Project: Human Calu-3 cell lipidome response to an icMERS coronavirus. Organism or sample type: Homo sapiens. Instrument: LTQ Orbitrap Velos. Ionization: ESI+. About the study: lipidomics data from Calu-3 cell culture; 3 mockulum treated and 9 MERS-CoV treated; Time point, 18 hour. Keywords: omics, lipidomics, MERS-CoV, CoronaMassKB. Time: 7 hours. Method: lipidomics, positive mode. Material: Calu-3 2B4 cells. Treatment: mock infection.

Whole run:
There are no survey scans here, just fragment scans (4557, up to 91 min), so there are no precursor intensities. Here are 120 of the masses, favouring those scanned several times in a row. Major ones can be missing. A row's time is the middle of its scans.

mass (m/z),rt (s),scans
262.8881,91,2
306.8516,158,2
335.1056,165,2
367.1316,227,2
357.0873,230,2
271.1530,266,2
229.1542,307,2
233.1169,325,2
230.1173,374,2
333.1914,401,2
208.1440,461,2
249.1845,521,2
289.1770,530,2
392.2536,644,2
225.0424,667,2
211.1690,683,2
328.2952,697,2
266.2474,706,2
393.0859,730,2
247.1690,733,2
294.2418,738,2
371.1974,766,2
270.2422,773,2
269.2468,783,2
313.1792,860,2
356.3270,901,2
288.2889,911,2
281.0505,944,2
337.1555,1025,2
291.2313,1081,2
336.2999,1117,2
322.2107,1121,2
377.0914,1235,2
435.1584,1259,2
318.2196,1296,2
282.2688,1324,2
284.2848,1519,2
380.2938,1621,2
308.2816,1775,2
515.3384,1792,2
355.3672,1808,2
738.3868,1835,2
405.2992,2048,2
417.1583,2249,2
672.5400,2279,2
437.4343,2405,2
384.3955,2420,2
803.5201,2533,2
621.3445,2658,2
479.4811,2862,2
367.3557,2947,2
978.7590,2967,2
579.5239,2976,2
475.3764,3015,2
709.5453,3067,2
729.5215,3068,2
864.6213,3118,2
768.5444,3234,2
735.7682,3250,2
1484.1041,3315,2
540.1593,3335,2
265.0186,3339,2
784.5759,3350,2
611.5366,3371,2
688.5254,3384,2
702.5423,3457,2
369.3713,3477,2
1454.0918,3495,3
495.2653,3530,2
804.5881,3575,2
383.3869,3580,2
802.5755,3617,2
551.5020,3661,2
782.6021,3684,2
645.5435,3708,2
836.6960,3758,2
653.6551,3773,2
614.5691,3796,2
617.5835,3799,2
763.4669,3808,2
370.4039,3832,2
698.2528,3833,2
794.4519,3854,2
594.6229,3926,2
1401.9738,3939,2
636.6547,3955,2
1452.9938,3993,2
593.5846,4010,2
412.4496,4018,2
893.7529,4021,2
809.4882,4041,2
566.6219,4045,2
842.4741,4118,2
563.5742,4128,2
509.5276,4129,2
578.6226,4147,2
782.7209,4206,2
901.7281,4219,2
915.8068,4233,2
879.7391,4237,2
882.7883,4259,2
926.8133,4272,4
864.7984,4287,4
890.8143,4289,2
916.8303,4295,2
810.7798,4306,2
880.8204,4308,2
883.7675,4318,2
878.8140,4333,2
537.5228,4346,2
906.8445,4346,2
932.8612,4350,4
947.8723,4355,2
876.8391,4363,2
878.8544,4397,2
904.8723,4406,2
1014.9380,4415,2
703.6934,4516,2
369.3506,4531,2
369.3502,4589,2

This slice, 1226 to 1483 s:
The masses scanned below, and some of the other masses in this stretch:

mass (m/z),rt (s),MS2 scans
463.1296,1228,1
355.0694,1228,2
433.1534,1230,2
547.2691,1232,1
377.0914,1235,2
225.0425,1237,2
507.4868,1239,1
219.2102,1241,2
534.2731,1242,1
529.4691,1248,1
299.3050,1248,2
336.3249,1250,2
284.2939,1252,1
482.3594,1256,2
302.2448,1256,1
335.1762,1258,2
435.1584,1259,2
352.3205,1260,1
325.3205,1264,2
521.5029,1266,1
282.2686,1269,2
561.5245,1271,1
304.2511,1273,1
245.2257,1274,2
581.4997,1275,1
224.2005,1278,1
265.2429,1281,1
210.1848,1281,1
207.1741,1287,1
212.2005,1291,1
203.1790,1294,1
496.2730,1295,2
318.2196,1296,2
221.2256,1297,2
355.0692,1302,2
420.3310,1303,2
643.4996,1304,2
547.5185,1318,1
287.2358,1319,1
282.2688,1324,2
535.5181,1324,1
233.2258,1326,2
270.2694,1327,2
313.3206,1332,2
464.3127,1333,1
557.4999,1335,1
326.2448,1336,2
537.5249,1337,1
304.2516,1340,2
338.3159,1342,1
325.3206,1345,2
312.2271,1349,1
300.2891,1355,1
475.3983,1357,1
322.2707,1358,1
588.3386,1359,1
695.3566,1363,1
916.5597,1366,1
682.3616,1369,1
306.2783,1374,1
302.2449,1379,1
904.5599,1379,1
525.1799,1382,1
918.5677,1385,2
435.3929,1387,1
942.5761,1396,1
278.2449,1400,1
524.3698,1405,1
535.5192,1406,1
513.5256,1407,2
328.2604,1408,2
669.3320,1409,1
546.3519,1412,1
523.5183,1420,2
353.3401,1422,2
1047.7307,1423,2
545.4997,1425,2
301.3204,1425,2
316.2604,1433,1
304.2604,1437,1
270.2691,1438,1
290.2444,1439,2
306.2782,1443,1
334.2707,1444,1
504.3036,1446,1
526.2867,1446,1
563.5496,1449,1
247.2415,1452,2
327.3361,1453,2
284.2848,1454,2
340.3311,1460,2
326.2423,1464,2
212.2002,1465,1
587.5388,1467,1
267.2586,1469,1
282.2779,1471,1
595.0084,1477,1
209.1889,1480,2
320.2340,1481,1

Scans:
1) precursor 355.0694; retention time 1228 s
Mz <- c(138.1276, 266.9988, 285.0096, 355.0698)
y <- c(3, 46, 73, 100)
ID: Likely siloxane background ion. Confidence 0.95.

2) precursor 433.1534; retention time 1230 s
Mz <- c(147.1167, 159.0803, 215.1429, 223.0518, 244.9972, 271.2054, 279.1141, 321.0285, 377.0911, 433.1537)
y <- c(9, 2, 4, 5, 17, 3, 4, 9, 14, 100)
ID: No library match. No formula scored well. Losses from the precursor: C4H8 to 377.0911. Fragments with one fitting formula: 147.1167 C11H15+.

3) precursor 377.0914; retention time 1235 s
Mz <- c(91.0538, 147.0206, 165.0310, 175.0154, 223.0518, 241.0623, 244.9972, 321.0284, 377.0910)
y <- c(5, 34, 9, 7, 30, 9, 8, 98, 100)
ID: Likely metal adduct ion. Confidence 0.66.

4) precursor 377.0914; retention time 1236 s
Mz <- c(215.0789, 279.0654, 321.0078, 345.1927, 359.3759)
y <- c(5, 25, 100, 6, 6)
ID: Reads as calcium adduct ion (CaC17H21O7+). This scan alone may not settle the call. Confidence 0.65.

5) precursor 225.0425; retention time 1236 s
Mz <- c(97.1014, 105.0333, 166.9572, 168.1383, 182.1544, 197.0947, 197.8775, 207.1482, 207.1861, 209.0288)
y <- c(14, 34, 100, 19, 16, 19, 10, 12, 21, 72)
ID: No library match. No formula scored well.

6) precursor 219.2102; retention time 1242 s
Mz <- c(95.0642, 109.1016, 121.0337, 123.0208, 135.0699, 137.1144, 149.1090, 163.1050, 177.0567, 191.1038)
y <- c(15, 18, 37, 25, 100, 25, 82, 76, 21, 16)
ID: The ion is C16H27+. This scan alone may not settle the call. Much of the strong signal is not assigned to this ion.

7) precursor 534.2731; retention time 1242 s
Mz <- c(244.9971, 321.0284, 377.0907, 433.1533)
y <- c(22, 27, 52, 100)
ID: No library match. No formula scored well.

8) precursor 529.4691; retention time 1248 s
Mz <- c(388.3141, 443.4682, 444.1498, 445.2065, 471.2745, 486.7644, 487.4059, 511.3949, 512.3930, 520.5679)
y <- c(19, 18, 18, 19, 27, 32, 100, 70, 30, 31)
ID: Best ion formula, uncertain: C32H62N2NaO2+. This ion alone may not settle the call. Much of the strong signal is not assigned to this ion.

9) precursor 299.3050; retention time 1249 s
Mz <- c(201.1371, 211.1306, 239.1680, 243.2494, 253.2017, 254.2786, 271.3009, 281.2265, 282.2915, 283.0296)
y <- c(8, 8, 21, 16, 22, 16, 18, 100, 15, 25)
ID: Best ion formula, uncertain: C18H39N2O+. This scan alone may not settle the call. Much of the strong signal is not assigned to this ion.

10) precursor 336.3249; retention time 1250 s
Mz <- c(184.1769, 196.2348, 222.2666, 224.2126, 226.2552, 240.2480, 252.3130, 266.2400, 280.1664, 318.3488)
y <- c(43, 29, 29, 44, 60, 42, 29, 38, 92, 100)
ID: The ion is C22H42NO+. This scan alone may not settle the call. Much of the strong signal is not assigned to this ion.

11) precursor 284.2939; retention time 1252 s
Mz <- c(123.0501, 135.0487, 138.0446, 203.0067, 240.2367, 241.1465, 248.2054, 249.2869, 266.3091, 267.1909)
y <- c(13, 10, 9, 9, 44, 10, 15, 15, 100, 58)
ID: Best ion formula, uncertain: C18H38NO+. Much of the strong signal is not assigned to this ion.

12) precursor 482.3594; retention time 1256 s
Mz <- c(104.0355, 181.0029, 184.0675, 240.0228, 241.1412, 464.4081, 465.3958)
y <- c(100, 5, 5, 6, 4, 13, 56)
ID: The ion is C24H53NO6P+. This scan alone may not settle the call.

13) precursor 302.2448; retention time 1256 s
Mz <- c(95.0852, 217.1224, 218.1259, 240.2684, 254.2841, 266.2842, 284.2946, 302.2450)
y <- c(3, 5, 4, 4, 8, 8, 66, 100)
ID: The ion is C18H33NNaO+. This ion alone may not settle the call.

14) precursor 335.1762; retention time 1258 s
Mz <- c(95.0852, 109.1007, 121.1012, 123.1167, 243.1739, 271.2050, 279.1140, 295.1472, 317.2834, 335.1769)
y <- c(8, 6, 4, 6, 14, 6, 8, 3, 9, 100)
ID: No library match. No formula scored well. Losses from the precursor: C4H8 to 279.1140. Fragments with one fitting formula: 123.1167 C9H15+, 121.1012 C9H13+, 109.1007 C8H13+, 95.0852 C7H11+.

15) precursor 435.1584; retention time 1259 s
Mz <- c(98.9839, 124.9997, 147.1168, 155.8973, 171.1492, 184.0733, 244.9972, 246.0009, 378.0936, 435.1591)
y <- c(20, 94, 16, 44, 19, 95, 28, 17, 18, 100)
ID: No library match. No formula scored well. Fragments with one fitting formula: 171.1492 C9H19N2O+, 147.1168 C11H15+.

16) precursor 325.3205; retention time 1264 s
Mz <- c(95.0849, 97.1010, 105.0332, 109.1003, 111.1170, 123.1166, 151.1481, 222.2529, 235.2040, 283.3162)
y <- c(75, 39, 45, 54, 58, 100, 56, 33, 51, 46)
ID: Best ion formula, uncertain: C20H41N2O+. Confidence 0.71.
Candidates for C20H40N2O [M+H]+, with the chance of each: 22% [(Z)-nonadec-9-enyl]urea, CCCCCCCCCC=CCCCCCCCCNC(N)=O; 8% 20-aminoicos-9-enamide, NCCCCCCCCCCC=CCCCCCCCC(N)=O; 70% something else
Fragment ions: 95.0849 C7H11+; 97.1010 C7H13+; 109.1003 C8H13+; 111.1170 C8H15+; 123.1166 C9H15+; 151.1481 C11H19+

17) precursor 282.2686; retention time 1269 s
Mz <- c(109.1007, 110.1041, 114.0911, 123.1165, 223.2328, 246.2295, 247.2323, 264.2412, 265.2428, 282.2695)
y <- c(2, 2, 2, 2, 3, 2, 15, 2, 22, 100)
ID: Best ion formula, uncertain: C18H34NO+. The selected precursor is its M+2 isotope peak.

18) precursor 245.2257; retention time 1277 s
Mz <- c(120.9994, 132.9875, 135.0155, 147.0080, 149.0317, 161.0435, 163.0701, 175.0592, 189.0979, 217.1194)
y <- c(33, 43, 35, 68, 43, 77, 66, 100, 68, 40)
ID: The ion is C18H29+. This ion alone may not settle the call. Much of the strong signal is not assigned to this ion.

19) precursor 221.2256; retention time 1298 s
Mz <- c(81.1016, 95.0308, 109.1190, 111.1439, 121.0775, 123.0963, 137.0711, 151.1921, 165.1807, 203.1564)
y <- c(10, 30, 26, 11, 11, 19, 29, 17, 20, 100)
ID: The ion is C16H29+. This scan alone may not settle the call. Much of the strong signal is not assigned to this ion.

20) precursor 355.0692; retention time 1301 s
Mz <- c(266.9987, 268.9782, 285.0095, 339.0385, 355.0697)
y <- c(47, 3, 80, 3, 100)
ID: Likely siloxane background ion. Confidence 0.95.

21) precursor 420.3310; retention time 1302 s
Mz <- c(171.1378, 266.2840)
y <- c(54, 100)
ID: Best ion formula, uncertain: C22H46NO6+. Confidence 0.65.
Fragment ions: 171.1378 C10H19O2+; 266.2840 C18H36N+

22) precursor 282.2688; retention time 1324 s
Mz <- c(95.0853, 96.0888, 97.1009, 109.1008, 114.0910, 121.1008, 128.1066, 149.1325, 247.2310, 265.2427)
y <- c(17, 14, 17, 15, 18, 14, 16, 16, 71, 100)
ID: Best ion formula, uncertain: C18H34NO+. The selected precursor is its M+2 isotope peak.

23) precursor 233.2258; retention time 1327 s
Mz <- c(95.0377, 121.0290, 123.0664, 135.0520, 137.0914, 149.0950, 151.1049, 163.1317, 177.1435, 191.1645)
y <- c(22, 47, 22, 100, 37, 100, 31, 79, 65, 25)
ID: The ion is C17H29+. This scan alone may not settle the call. Much of the strong signal is not assigned to this ion.

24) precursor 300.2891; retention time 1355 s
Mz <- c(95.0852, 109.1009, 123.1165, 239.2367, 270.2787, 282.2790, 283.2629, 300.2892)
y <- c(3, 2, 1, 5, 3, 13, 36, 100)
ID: [M+H]+ of C18H37NO2; probably Palmitoylethanolamide, CCCCCCCCCCCCCCCC(=O)NCCO or a near isomer. Confidence 0.74.
Fragment ions: 95.0852 C7H11+; 109.1009 C8H13+; 123.1165 C9H15+; 239.2367 C16H31O+ (loss of C2H7NO); 270.2787 C17H36NO+ (loss of CH2O); 282.2790 C18H36NO+ (loss of H2O); 283.2629 C18H35O2+ (loss of NH3); 300.2892 precursor

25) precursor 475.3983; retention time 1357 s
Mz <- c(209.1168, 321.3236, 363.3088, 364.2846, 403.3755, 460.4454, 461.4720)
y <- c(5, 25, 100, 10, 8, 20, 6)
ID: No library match. Formula candidates: C27H55O6+ 0.23.

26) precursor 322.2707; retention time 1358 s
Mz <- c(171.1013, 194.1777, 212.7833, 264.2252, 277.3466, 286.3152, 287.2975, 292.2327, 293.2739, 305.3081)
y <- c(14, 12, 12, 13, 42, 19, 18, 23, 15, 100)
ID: Comes out with scan 24, and the two masses fit one molecule, C18H37NO2, as [M+H]+ there and [M+Na]+ here. The ion is then C18H37NNaO2+.

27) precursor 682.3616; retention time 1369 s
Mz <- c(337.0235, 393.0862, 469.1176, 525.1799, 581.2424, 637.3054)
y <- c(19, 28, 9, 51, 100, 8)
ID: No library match. Formula candidates: C35H56NO10S+ 0.08.

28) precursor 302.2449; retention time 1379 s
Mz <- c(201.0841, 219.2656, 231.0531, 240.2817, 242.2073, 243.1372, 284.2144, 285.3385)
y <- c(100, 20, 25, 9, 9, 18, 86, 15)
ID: The ion is C18H33NNaO+. This ion alone may not settle the call. Much of the strong signal is not assigned to this ion.

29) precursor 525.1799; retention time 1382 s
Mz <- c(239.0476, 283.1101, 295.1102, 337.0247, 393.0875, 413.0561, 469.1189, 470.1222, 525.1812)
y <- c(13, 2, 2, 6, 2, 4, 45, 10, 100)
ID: C25H35O8P2+; most likely C25H34O8P2 as [M+H]+. No structure assigned. Confidence 0.75.
Candidates for C25H34O8P2 [M+H]+, with the chance of each: 12% CC(C)(C)c1ccc(OP2(=O)OCC3(CO2)COP(=O)(Oc2ccc(C(C)(C)C)cc2)OC3)cc1 (in silico); 5% CC(C)(C)c1ccccc1OP1(=O)OCC2(CO1)COP(=O)(Oc1ccccc1C(C)(C)C)OC2 (in silico); 83% something else
Fragment ions: 283.1101 C14H20O4P+; 337.0247 C11H15O8P2+; 393.0875 C22H18O5P+; 413.0561 C17H19O8P2+; 469.1189 C21H27O8P2+ (loss of C4H8); 525.1812 precursor

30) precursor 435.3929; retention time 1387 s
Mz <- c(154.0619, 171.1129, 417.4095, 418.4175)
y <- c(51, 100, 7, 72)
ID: The ion is C27H51N2O2+. This scan alone may not settle the call. Much of the strong signal is not assigned to this ion.

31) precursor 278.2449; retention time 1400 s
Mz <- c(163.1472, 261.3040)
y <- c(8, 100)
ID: Best ion formula, uncertain: C16H33NNaO+. This ion alone may not settle the call. Much of the strong signal is not assigned to this ion.

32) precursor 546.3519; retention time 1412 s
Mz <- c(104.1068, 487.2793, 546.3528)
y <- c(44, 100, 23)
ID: Probably LPC 18:0, C26H54NO7P, as [M+Na]+. Confidence 0.70.
Fragment ions: 104.1068 C5H14NO+; 487.2793 C23H45NaO7P+ (loss of C3H9N); 546.3528 precursor

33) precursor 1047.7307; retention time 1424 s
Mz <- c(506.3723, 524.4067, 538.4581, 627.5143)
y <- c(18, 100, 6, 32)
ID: The ion is C52H109N2O14P2+. This scan alone may not settle the call. Much of the strong signal is not assigned to this ion.

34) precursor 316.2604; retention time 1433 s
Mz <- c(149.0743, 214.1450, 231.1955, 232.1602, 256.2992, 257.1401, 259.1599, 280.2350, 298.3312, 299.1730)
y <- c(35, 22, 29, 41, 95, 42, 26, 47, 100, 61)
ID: The ion is C19H35NNaO+. This ion alone may not settle the call. Much of the strong signal is not assigned to this ion.

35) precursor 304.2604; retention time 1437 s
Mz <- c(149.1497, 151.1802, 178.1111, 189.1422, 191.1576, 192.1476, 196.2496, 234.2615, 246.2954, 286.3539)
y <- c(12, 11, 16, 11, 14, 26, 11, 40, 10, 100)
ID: The ion is C18H35NNaO+. This ion alone may not settle the call. Much of the strong signal is not assigned to this ion.

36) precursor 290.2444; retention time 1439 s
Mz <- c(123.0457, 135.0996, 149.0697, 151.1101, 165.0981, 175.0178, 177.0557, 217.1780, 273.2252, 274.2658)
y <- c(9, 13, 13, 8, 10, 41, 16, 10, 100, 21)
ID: Best ion formula, uncertain: C17H33NNaO+. This ion alone may not settle the call. Much of the strong signal is not assigned to this ion.

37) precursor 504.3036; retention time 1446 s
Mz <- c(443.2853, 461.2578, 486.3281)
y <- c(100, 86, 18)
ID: Best ion formula, uncertain: C23H48NNaO7P+. This scan alone may not settle the call. Much of the strong signal is not assigned to this ion.

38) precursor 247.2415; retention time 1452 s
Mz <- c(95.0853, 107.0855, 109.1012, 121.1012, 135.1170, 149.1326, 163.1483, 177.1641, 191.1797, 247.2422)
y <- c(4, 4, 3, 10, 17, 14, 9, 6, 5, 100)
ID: The ion is C18H31+. Confidence 1.00.
Fragment ions: 95.0853 C7H11+; 107.0855 C8H11+; 109.1012 C8H13+; 121.1012 C9H13+; 135.1170 C10H15+; 149.1326 C11H17+ (loss of C7H14); 163.1483 C12H19+ (loss of C6H12); 177.1641 C13H21+ (loss of C5H10); 191.1797 C14H23+ (loss of C4H8); 247.2422 precursor

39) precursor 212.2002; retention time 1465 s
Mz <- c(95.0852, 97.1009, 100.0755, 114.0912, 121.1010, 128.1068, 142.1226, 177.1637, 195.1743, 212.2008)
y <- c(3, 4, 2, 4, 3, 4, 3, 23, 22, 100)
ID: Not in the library, but it fragments like delta-Tridecalactone (CCCCCCCCC1CCCC(=O)O1) offset by -0.9840 = +HN -O. Ion C13H26NO+, neutral C13H25NO. Reads as O replaced by NH (such as acid to amide). The formula is firmer than the structure.
Fragment ions: 95.0852 C7H11+; 97.1009 C7H13+; 100.0755 C5H10NO+; 114.0912 C6H12NO+ (loss of C7H14); 128.1068 C7H14NO+ (loss of C6H12); 142.1226 C8H16NO+ (loss of C5H10); 177.1637 C13H21+ (loss of H2O + NH3); 195.1743 C13H23O+ (loss of NH3); 212.2008 precursor

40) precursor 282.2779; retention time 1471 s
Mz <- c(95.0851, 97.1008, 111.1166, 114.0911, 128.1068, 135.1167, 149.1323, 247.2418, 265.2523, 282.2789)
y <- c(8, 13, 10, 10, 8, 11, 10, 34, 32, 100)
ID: Tentatively the lipid FA 18:1 amide (C18H35NO, [M+H]+). Confidence 0.61.
Fragment ions: 95.0851 C7H11+; 97.1008 C7H13+; 111.1166 C8H15+; 114.0911 C6H12NO+; 128.1068 C7H14NO+; 135.1167 C10H15+; 149.1323 C11H17+; 247.2418 C18H31+ (loss of H2O + NH3); 265.2523 C18H33O+ (loss of NH3); 282.2789 precursor

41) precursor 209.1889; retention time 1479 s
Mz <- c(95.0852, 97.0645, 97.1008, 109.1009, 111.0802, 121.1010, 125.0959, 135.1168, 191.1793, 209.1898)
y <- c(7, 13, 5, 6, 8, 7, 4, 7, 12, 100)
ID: C14H25O+; most likely C14H24O as [M+H]+. No structure assigned. Confidence 0.80.
Fragment ions: 95.0852 C7H11+; 97.0645 C6H9O+; 97.1008 C7H13+; 109.1009 C8H13+; 111.0802 C7H11O+ (loss of C7H14); 121.1010 C9H13+ (loss of C5H12O); 125.0959 C8H13O+ (loss of C6H12); 135.1168 C10H15+ (loss of C4H10O); 191.1793 C14H23+ (loss of H2O); 209.1898 precursor

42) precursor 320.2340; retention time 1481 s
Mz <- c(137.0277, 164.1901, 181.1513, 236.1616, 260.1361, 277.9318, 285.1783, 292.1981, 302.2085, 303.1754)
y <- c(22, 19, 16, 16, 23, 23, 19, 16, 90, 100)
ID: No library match. No formula scored well.

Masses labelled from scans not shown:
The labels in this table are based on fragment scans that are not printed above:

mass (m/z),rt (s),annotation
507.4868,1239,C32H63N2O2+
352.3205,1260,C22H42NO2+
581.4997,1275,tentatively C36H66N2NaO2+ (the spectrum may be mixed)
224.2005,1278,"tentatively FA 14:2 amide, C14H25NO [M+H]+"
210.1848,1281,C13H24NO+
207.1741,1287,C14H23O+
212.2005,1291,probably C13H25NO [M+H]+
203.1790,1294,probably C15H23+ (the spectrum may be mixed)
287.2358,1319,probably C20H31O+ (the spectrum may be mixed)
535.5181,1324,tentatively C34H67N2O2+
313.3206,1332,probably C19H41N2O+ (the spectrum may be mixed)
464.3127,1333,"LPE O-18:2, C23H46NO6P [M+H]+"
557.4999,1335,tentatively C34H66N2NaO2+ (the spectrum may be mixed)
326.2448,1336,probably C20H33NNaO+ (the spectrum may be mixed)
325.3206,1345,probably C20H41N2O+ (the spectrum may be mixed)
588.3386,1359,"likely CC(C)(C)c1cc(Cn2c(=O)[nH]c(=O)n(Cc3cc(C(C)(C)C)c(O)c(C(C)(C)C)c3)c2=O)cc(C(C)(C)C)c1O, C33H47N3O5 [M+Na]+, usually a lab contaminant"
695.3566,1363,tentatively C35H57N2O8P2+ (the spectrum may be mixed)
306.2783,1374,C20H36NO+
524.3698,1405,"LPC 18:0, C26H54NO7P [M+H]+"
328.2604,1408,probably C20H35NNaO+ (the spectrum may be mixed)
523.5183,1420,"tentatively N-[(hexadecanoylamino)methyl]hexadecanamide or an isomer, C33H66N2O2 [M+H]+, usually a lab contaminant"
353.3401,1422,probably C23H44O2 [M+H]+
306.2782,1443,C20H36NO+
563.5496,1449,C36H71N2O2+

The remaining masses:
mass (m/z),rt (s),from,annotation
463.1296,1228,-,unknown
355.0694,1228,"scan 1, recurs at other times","probably a siloxane background ion (perhaps background, or a peak's tail)"
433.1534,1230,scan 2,unknown
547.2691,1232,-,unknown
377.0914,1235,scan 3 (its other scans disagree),probably a metal adduct ion
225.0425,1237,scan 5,unknown
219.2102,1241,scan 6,probably C16H27+ (the spectrum may be mixed)
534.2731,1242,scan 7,unknown
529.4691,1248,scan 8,tentatively C32H62N2NaO2+ (the spectrum may be mixed)
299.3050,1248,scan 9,tentatively C18H39N2O+ (the spectrum may be mixed)
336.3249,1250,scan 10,probably C22H42NO+ (the spectrum may be mixed)
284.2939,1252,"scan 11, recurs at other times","tentatively C18H38NO+ (the spectrum may be mixed) (perhaps background, or a peak's tail)"
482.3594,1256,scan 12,probably C24H53NO6P+
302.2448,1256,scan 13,probably C18H33NNaO+
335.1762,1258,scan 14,unknown
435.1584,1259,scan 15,unknown
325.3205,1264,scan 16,tentatively C20H41N2O+
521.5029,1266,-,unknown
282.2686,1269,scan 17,perhaps an isotope peak of C18H34NO+
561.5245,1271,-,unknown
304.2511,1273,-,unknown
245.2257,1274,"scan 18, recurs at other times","probably C18H29+ (the spectrum may be mixed) (perhaps background, or a peak's tail)"
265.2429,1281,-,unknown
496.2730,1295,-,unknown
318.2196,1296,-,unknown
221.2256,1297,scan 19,probably C16H29+ (the spectrum may be mixed)
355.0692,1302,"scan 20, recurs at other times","probably a siloxane background ion (perhaps background, or a peak's tail)"
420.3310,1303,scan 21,tentatively C22H46NO6+
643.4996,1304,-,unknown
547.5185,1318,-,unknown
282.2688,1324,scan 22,perhaps an isotope peak of C18H34NO+
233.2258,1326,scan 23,probably C17H29+ (the spectrum may be mixed)
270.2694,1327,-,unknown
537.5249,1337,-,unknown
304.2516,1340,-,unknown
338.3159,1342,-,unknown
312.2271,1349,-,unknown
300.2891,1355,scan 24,"likely Palmitoylethanolamide or an isomer, C18H37NO2 [M+H]+"
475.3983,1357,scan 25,unknown
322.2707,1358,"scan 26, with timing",probably [M+Na]+ of the molecule that gives 300.2891 (likely Palmitoylethanolamide or an isomer)
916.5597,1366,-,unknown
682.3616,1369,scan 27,unknown
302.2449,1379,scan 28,probably C18H33NNaO+ (the spectrum may be mixed)
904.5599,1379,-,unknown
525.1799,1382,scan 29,probably C25H34O8P2 [M+H]+
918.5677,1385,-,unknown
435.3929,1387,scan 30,probably C27H51N2O2+ (the spectrum may be mixed)
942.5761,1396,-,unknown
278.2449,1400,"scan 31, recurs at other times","tentatively C16H33NNaO+ (the spectrum may be mixed) (perhaps background, or a peak's tail)"
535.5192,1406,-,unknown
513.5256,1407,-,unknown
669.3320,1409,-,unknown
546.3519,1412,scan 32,"likely LPC 18:0, C26H54NO7P [M+Na]+"
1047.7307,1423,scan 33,probably C52H109N2O14P2+ (the spectrum may be mixed)
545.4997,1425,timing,"probably [M+Na]+ of the molecule that gives 523.5183 (tentatively N-[(hexadecanoylamino)methyl]hexadecanamide or an isomer), usually a lab contaminant"
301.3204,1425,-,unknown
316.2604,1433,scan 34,probably C19H35NNaO+ (the spectrum may be mixed)
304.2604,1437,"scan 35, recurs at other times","probably C18H35NNaO+ (the spectrum may be mixed) (perhaps background, or a peak's tail)"
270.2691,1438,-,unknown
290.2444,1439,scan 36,tentatively C17H33NNaO+ (the spectrum may be mixed)
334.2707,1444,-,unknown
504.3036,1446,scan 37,tentatively C23H48NNaO7P+ (the spectrum may be mixed)
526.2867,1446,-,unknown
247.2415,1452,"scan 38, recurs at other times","C18H31+ (perhaps background, or a peak's tail)"
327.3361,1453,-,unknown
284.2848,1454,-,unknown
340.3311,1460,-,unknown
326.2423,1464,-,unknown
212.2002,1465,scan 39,C13H26NO+
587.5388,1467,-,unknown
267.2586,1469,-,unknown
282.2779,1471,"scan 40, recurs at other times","tentatively FA 18:1 amide, C18H35NO [M+H]+, usually a lab contaminant (perhaps background, or a peak's tail)"
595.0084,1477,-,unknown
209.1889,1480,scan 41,probably C14H24O [M+H]+
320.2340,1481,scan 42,unknown

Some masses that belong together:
- At 1355 s, 2 masses probably come from one molecule, likely Palmitoylethanolamide or an isomer (C18H37NO2): 300.2891 [M+H]+ and 322.2707 [M+Na]+.
- At 1420 s, 2 masses probably come from one molecule, tentatively N-[(hexadecanoylamino)methyl]hexadecanamide or an isomer (C33H66N2O2), usually a lab contaminant: 523.5183 [M+H]+ and 545.4997 [M+Na]+.